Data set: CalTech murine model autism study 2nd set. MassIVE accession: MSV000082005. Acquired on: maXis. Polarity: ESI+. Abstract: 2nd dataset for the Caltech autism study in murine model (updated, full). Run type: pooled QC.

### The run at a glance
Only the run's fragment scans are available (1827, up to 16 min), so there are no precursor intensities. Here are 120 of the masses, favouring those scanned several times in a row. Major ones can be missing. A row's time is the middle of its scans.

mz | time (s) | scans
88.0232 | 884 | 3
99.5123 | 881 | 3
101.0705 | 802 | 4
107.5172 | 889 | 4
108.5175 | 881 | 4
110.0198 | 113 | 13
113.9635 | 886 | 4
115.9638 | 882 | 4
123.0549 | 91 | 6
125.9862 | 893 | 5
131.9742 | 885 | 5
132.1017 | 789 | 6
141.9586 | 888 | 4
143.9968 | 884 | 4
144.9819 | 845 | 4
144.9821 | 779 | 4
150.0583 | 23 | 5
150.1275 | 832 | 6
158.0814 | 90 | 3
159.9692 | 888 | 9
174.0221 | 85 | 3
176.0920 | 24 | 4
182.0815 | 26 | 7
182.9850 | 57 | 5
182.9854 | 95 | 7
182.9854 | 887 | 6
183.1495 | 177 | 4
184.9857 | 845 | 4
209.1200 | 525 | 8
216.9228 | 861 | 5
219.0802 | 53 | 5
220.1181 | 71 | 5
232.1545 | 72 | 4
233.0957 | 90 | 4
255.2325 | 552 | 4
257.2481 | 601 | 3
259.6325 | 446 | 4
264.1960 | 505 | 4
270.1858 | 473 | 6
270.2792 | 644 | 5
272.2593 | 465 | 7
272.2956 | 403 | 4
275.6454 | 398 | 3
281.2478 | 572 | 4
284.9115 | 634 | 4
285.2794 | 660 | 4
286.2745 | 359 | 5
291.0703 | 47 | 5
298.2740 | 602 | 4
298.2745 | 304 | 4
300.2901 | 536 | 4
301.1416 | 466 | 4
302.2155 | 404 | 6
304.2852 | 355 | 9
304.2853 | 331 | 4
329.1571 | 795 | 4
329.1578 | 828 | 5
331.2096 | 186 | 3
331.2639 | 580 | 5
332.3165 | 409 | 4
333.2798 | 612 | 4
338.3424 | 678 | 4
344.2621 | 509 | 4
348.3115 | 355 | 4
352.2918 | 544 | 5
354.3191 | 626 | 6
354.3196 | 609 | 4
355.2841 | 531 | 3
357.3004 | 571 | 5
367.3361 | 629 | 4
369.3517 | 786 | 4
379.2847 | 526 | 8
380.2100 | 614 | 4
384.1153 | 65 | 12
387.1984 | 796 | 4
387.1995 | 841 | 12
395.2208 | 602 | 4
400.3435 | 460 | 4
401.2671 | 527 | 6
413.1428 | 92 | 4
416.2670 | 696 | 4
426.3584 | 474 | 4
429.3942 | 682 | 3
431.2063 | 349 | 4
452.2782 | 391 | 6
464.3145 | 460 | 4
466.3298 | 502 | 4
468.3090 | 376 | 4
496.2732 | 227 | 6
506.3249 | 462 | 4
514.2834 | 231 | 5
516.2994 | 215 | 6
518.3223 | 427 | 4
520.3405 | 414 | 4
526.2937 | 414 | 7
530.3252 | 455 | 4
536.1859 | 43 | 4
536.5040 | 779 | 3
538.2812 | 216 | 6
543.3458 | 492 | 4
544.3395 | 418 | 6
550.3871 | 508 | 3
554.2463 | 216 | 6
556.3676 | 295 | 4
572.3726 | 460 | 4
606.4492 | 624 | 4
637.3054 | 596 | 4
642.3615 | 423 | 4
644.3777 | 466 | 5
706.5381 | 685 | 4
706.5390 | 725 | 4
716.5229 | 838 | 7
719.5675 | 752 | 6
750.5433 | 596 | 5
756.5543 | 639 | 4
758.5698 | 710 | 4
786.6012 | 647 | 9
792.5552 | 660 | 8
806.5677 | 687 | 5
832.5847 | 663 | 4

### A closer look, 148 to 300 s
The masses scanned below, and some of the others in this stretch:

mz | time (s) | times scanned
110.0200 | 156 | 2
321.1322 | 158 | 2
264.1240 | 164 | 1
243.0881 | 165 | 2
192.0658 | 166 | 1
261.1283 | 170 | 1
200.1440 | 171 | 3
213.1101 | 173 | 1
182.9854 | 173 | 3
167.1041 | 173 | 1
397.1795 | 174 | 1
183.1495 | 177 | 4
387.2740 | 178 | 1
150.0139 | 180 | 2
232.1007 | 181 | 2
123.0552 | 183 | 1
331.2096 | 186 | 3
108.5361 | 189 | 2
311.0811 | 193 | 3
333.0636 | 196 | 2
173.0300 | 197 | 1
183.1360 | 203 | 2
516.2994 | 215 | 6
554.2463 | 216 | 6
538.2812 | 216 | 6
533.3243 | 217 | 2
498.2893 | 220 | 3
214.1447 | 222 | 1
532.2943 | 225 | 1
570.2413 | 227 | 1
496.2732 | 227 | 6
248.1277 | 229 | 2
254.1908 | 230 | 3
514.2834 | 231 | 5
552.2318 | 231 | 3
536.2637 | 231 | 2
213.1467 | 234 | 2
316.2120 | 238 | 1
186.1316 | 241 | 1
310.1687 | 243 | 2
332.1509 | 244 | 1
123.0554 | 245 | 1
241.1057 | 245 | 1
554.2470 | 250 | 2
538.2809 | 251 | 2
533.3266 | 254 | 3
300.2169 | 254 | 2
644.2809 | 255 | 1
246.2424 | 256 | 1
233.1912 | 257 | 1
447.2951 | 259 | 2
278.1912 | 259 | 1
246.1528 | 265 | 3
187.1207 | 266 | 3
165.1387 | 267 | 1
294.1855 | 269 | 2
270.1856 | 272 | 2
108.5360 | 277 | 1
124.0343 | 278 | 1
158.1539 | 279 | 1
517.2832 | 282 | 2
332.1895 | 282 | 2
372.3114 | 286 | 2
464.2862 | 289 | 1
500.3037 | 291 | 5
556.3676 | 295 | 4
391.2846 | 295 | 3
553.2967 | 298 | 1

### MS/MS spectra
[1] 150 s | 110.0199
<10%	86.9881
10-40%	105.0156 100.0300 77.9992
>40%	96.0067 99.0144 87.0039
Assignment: Reads as inorganic or metal-containing ion. A better scan would help confirm this.

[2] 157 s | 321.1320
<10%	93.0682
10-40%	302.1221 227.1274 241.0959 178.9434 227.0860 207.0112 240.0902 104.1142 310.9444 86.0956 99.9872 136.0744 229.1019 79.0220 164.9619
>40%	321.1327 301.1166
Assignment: No annotation.

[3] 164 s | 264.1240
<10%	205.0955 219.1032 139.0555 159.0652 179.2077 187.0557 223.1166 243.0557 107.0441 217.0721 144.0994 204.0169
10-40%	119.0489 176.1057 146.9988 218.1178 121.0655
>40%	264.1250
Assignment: Precursor loses CH3NO to 219.1032, CH2O2 to 218.1178. Small ions: 121.0655 C8H9O+.

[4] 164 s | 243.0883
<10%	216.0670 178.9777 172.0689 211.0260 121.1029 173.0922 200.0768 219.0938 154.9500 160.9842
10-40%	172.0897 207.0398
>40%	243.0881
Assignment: Ion formula probably C12H11N4O2+.

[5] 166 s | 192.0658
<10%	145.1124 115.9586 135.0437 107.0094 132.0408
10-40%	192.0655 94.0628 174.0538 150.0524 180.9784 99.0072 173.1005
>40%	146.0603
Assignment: Ion formula probably C10H10NO3+. The call may need more than this one scan.
Peaks: m/z 192.0655 precursor; m/z 146.0603 C9H8NO+ (CH2O2 lost); m/z 135.0437 C8H7O2+ (C2H3NO lost); m/z 99.0072 C4H3O3+ (C6H7N lost)
Chance of each structure for C10H9NO3 [M+H]+: 0.38 (2-oxo-2,3-dihydro-1H-indol-3-yl)acetic acid, O=C(O)CC1C(O)=Nc2ccccc21; 0.62 other

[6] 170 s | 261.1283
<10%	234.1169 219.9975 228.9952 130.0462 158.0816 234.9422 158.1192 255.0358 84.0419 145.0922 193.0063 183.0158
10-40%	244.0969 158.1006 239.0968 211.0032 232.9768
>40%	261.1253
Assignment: Precursor loses HCN to 234.1169. Small ions: 158.0816 C7H12NO3+.

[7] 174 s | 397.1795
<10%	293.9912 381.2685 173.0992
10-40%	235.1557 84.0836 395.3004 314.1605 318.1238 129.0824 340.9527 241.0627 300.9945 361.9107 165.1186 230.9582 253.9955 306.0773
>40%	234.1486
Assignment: Likely formula C19H28N2O5S ([M+H]+, ion C19H29N2O5S+).

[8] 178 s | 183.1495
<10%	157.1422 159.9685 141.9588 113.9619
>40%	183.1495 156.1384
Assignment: Likely formula C10H18N2O ([M+H]+, ion C10H19N2O+).
Peaks: m/z 183.1495 precursor; m/z 156.1384 C9H18NO+ (HCN lost)

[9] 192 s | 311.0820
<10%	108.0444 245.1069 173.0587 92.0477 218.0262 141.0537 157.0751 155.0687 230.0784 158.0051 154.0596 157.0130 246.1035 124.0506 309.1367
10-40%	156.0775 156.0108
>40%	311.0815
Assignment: Composition C12H15N4O4S+; not identified further. Class: Benzene and substituted derivatives.
Peaks: m/z 311.0815 precursor; m/z 218.0262 C11H8NO2S+ (CH7N3O2 lost); m/z 173.0587 C9H7N3O+•; m/z 156.0775 C6H10N3O2+; m/z 156.0108 C6H6NO2S+; m/z 108.0444 C6H6NO+

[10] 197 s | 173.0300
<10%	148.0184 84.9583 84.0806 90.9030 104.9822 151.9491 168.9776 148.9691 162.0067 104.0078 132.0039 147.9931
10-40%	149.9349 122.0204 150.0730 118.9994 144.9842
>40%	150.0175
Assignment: Precursor loses 3 H2O to 118.9994.

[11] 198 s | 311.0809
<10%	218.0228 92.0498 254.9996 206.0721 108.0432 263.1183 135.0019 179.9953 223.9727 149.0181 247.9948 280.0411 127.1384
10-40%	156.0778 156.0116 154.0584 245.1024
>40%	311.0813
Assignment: Tentatively Sulfadimethoxine, COc1cc(NS(=O)(=O)c2ccc(N)cc2)nc(OC)n1 (C12H14N4O4S, [M+H]+). Class: Benzene and substituted derivatives.
Peaks: m/z 311.0813 precursor; m/z 245.1024 C12H13N4O2+ (H2O2S lost); m/z 218.0228 C6H8N3O4S+ (C6H7N lost); m/z 156.0116 C6H6NO2S+; m/z 108.0432 C4H4N4+•; m/z 92.0498 C6H6N+
Chance of each structure for C12H14N4O4S [M+H]+: 0.56 Sulfadimethoxine, COc1cc(NS(=O)(=O)c2ccc(N)cc2)nc(OC)n1; 0.17 Sulfadoxine, COc1ncnc(NS(=O)(=O)c2ccc(N)cc2)c1OC; 0.11 sulphamoprine, COc1cc(OC)nc(NS(=O)(=O)c2ccc(N)cc2)n1; 0.03 COc1cc(NS(=O)(=O)c2ccc(N)cc2)nc(CO)n1 (in silico); 0.13 other

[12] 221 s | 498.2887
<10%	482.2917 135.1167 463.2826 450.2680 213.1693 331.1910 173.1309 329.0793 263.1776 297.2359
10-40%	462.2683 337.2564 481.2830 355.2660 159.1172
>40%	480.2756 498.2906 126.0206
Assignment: Composition C26H44NO6S+; not identified further. Class: Steroids and steroid derivatives.
Peaks: m/z 498.2906 precursor; m/z 480.2756 C26H42NO5S+ (H2O lost); m/z 462.2683 C26H40NO4S+ (2 H2O lost); m/z 450.2680 C25H40NO4S+ (CH4O2 lost); m/z 355.2660 C21H39O2S+; m/z 337.2564 C21H37OS+; m/z 331.1910 C20H27O4+; m/z 159.1172 C12H15+; m/z 135.1167 C10H15+

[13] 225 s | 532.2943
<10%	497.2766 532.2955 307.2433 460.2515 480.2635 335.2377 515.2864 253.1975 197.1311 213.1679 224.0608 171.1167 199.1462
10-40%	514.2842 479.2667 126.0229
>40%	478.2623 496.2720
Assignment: [M+H]+ of C26H45NO8S; a weak lead is CC(CC(O)C(=O)NCCS(=O)(=O)O)C1CCC2C3C(O)CC4CC(O)CCC4(C)C3CC(O)C12C or something close to it. Class: Steroids and steroid derivatives.
Peaks: m/z 532.2955 precursor; m/z 514.2842 C26H44NO7S+ (H2O lost); m/z 496.2720 C26H42NO6S+ (2 H2O lost); m/z 480.2635 C22H42NO8S+ (C4H4 lost); m/z 478.2623 C26H40NO5S+ (3 H2O lost); m/z 460.2515 C26H38NO4S+; m/z 335.2377 C24H31O+; m/z 307.2433 C23H31+; m/z 253.1975 C16H29S+; m/z 213.1679 C13H25S+; m/z 126.0229 C2H8NO3S+
Chance of each structure for C26H45NO8S [M+H]+: 0.16 CC(CC(O)C(=O)NCCS(=O)(=O)O)C1CCC2C3C(O)CC4CC(O)CCC4(C)C3CC(O)C12C; 0.03 CC(CC(O)C(=O)NCCS(=O)(=O)O)C1CC(O)C2C3C(O)CC4CC(O)CCC4(C)C3CCC12C; 0.81 other

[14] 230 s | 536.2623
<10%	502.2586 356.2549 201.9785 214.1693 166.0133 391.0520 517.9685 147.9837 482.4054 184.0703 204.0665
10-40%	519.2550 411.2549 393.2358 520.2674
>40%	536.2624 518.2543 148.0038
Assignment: Likely formula C26H43NO7S ([M+Na]+, ion C26H43NNaO7S+). Class: Steroids and steroid derivatives. Another ion of the same compound would help confirm this.
Peaks: m/z 536.2624 precursor; m/z 518.2543 C26H41NNaO6S+ (H2O lost); m/z 356.2549 C21H35NNaO2+; m/z 201.9785 C4H5NNaO5S+; m/z 166.0133 C7H4NO4+; m/z 147.9837 C5H3NNaOS+

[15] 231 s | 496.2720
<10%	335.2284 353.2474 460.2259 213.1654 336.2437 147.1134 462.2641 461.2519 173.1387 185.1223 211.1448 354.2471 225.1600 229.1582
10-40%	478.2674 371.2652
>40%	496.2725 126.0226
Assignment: Appears at about the same time as scan 13, and together they fit one molecule, C26H45NO8S, as [M+H]+ there and [M+H-2H2O]+ here. That would make the ion C26H42NO6S+.
Peaks: m/z 496.2725 precursor; m/z 460.2259 C26H36O5S+•; m/z 354.2471 C20H36NO2S+; m/z 353.2474 C24H33O2+; m/z 336.2437 C24H32O+•; m/z 335.2284 C20H33NOS+•; m/z 229.1582 C16H21O+; m/z 126.0226 C2H8NO3S+

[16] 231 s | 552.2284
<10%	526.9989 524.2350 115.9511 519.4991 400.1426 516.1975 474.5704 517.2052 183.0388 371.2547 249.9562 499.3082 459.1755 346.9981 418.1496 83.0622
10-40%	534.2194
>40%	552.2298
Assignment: Precursor loses H2O to 534.2194, CO to 524.2350.

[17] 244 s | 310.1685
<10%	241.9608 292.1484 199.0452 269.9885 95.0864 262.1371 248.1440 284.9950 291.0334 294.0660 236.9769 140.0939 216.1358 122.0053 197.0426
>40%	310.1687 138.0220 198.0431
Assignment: Small ions: 95.0864 C7H11+. Tentative formulas, best first: C13H28NO5S+, score 0.45.

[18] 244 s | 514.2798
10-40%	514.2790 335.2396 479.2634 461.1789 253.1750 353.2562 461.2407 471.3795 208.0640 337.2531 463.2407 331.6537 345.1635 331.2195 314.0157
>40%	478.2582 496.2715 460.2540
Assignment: This mass peaks at the same time as that of scan 14, and the two masses fit one molecule, C26H43NO7S, as [M+Na]+ there and [M+H]+ here. Going by this scan only: Ion formula probably C29H40NO7+.
Peaks: m/z 514.2790 precursor; m/z 496.2715 C29H38NO6+ (H2O lost); m/z 478.2582 C29H36NO5+ (2 H2O lost); m/z 461.2407 C25H35NO7+•; m/z 353.2562 C20H35NO4+•; m/z 337.2531 C24H33O+

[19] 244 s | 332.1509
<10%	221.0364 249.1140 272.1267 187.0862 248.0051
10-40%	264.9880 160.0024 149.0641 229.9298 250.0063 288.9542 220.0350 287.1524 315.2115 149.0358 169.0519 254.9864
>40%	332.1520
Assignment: No confident match or formula.

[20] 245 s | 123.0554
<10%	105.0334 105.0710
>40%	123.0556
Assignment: Composition C6H7N2O+; not identified further. A better scan would help confirm this.

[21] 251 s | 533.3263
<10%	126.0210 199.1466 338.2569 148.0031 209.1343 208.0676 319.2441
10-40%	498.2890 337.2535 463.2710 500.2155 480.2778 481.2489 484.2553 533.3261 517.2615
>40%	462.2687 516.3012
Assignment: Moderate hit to Taurocholic acid, CC(CCC(=O)NCCS(=O)(=O)O)C1CCC2C3C(O)CC4CC(O)CCC4(C)C3CC(O)C12C; C26H45NO7S as [M+NH4]+. The formula is firmer than the structure. Class: Lipids and lipid-like molecules / Steroids and steroid derivatives.
Peaks: m/z 533.3261 precursor; m/z 516.3012 C26H46NO7S+ (NH3 lost); m/z 498.2890 C26H44NO6S+ (H2O + NH3 lost); m/z 480.2778 C26H42NO5S+ (2 H2O + NH3 lost); m/z 462.2687 C26H40NO4S+; m/z 319.2441 C21H35S+

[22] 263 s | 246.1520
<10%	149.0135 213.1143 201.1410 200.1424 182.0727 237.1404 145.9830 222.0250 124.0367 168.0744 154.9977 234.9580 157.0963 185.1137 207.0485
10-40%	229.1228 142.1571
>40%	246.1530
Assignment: Ion formula probably C12H24NO2S+. A better scan would help confirm this.

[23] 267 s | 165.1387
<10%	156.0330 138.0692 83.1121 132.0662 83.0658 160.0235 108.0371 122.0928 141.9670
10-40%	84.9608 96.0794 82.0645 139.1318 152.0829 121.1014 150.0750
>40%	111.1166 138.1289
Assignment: Likely formula C10H16N2 ([M+H]+, ion C10H17N2+). A better scan would help confirm this.
Peaks: m/z 121.1014 C9H13+ (CH4N2 lost); m/z 111.1166 C8H15+ (C2H2N2 lost); m/z 82.0645 C5H8N+ (C5H9N lost)

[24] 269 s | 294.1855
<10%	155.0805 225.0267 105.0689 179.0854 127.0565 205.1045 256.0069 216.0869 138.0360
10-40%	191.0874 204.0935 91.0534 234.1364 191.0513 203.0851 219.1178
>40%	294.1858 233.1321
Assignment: Composition C20H24NO+; not identified further. Class: Dibenzocycloheptenes.
Peaks: m/z 294.1858 precursor; m/z 233.1321 C18H17+ (C2H7NO lost); m/z 219.1178 C17H15+ (C3H9NO lost); m/z 204.0935 C16H12+•; m/z 179.0854 C14H11+; m/z 91.0534 C7H7+

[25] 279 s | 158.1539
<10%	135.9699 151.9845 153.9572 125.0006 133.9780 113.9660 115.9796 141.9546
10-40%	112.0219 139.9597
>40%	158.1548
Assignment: Ion formula probably C9H20NO+.

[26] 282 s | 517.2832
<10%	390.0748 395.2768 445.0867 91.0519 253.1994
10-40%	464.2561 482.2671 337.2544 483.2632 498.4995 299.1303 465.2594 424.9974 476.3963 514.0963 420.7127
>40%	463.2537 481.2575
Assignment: Likely formula C26H44O8S ([M+H]+, ion C26H45O8S+).

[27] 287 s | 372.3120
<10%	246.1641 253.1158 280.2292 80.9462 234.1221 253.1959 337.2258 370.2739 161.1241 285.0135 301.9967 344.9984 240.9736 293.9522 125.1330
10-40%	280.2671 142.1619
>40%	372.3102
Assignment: Ion formula probably C21H42NO4+. A better scan would help confirm this.

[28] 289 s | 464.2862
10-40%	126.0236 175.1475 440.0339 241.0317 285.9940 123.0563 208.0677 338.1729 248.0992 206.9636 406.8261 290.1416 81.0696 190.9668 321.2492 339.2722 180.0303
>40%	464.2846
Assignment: Small ions: 81.0696 C6H9+.

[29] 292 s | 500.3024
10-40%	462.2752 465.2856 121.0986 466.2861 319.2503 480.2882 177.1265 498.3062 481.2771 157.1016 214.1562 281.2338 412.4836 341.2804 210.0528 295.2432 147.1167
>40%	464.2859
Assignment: Composition C26H46NO6S+; not identified further. A better scan would help confirm this.

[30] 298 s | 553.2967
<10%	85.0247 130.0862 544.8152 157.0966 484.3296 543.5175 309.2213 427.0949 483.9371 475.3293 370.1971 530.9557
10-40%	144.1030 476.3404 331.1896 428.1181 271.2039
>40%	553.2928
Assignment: Unassigned.

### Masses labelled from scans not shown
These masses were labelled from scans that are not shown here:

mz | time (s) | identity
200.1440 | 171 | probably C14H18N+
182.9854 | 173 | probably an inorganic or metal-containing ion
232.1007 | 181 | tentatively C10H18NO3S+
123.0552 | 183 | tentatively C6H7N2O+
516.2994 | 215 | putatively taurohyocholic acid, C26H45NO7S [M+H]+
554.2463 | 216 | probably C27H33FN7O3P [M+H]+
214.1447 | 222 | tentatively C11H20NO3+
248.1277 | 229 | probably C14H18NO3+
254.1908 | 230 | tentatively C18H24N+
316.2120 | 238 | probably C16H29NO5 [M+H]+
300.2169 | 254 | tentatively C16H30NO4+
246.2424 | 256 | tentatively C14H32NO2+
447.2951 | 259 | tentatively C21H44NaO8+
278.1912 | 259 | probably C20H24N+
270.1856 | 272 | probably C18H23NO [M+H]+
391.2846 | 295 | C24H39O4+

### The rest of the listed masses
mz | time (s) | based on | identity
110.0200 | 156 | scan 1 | probably an inorganic or metal-containing ion
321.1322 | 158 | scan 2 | unknown
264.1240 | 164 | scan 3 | unknown
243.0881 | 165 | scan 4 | tentatively C12H11N4O2+
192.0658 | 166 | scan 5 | tentatively C10H10NO3+
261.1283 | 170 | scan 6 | unknown
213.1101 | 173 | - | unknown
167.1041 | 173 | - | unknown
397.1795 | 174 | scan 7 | probably C19H28N2O5S [M+H]+
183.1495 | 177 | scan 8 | probably C10H18N2O [M+H]+
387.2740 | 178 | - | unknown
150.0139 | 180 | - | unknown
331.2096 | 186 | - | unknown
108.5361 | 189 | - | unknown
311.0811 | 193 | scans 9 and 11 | tentatively Sulfadimethoxine, C12H14N4O4S [M+H]+, often an added standard
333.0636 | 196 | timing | probably [M+Na]+ of the molecule that gives 311.0811 (tentatively Sulfadimethoxine), often an added standard
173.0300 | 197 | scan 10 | unknown
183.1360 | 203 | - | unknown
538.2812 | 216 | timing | probably [M+Na]+ of the molecule that gives 516.2994 (putatively taurohyocholic acid)
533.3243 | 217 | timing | probably [M+NH4]+ of the molecule that gives 516.2994 (putatively taurohyocholic acid)
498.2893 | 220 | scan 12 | C26H44NO6S+
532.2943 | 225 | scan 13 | tentatively CC(CC(O)C(=O)NCCS(=O)(=O)O)C1CCC2C3C(O)CC4CC(O)CCC4(C)C3CC(O)C12C or an isomer, C26H45NO8S [M+H]+
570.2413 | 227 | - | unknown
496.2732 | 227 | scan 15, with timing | probably [M+H-2H2O]+ of the molecule that gives 532.2943 (C26H45NO8S)
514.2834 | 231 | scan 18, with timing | tentatively C29H40NO7+, though it may just be [M+H]+ of the molecule that gives 536.2637 (C26H43NO7S)
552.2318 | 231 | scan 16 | unknown
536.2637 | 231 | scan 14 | probably C26H43NO7S [M+Na]+
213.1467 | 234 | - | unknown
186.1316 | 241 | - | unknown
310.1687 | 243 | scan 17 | unknown
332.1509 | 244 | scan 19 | unknown
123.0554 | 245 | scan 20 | probably C6H7N2O+
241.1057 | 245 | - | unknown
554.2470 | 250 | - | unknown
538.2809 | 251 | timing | probably [M+Na]+ of the molecule that gives 533.3266 (tentatively Taurocholic acid or an isomer)
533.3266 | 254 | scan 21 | tentatively Taurocholic acid or an isomer, C26H45NO7S [M+NH4]+
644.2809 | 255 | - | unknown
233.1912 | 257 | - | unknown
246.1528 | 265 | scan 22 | tentatively C12H24NO2S+
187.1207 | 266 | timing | probably [M+Na]+ of the molecule that gives 165.1387 (C10H16N2)
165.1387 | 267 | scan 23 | probably C10H16N2 [M+H]+
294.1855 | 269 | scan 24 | C20H24NO+
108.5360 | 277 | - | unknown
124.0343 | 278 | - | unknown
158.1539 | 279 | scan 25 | tentatively C9H20NO+
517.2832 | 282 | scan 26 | probably C26H44O8S [M+H]+
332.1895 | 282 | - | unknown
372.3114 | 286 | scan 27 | tentatively C21H42NO4+
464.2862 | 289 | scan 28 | unknown
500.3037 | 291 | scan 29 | probably C26H46NO6S+
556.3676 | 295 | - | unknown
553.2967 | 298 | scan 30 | unknown

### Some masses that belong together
- At 193 s, 2 masses probably come from one molecule, tentatively Sulfadimethoxine (C12H14N4O4S), often an added standard: 311.0811 [M+H]+ and 333.0636 [M+Na]+.
- At 215 s, 3 masses probably come from one molecule, putatively taurohyocholic acid (C26H45NO7S): 516.2994 [M+H]+, 538.2812 [M+Na]+ and 533.3243 [M+NH4]+.
- At 225 s, 2 masses probably come from one molecule, tentatively CC(CC(O)C(=O)NCCS(=O)(=O)O)C1CCC2C3C(O)CC4CC(O)CCC4(C)C3CC(O)C12C or an isomer (C26H45NO8S): 532.2943 [M+H]+ and 496.2732 [M+H-2H2O]+.
- At 254 s, 2 masses probably come from one molecule, tentatively Taurocholic acid or an isomer (C26H45NO7S): 533.3266 [M+NH4]+ and 538.2809 [M+Na]+.
- At 267 s, 2 masses probably come from one molecule, C10H16N2: 165.1387 [M+H]+ and 187.1207 [M+Na]+.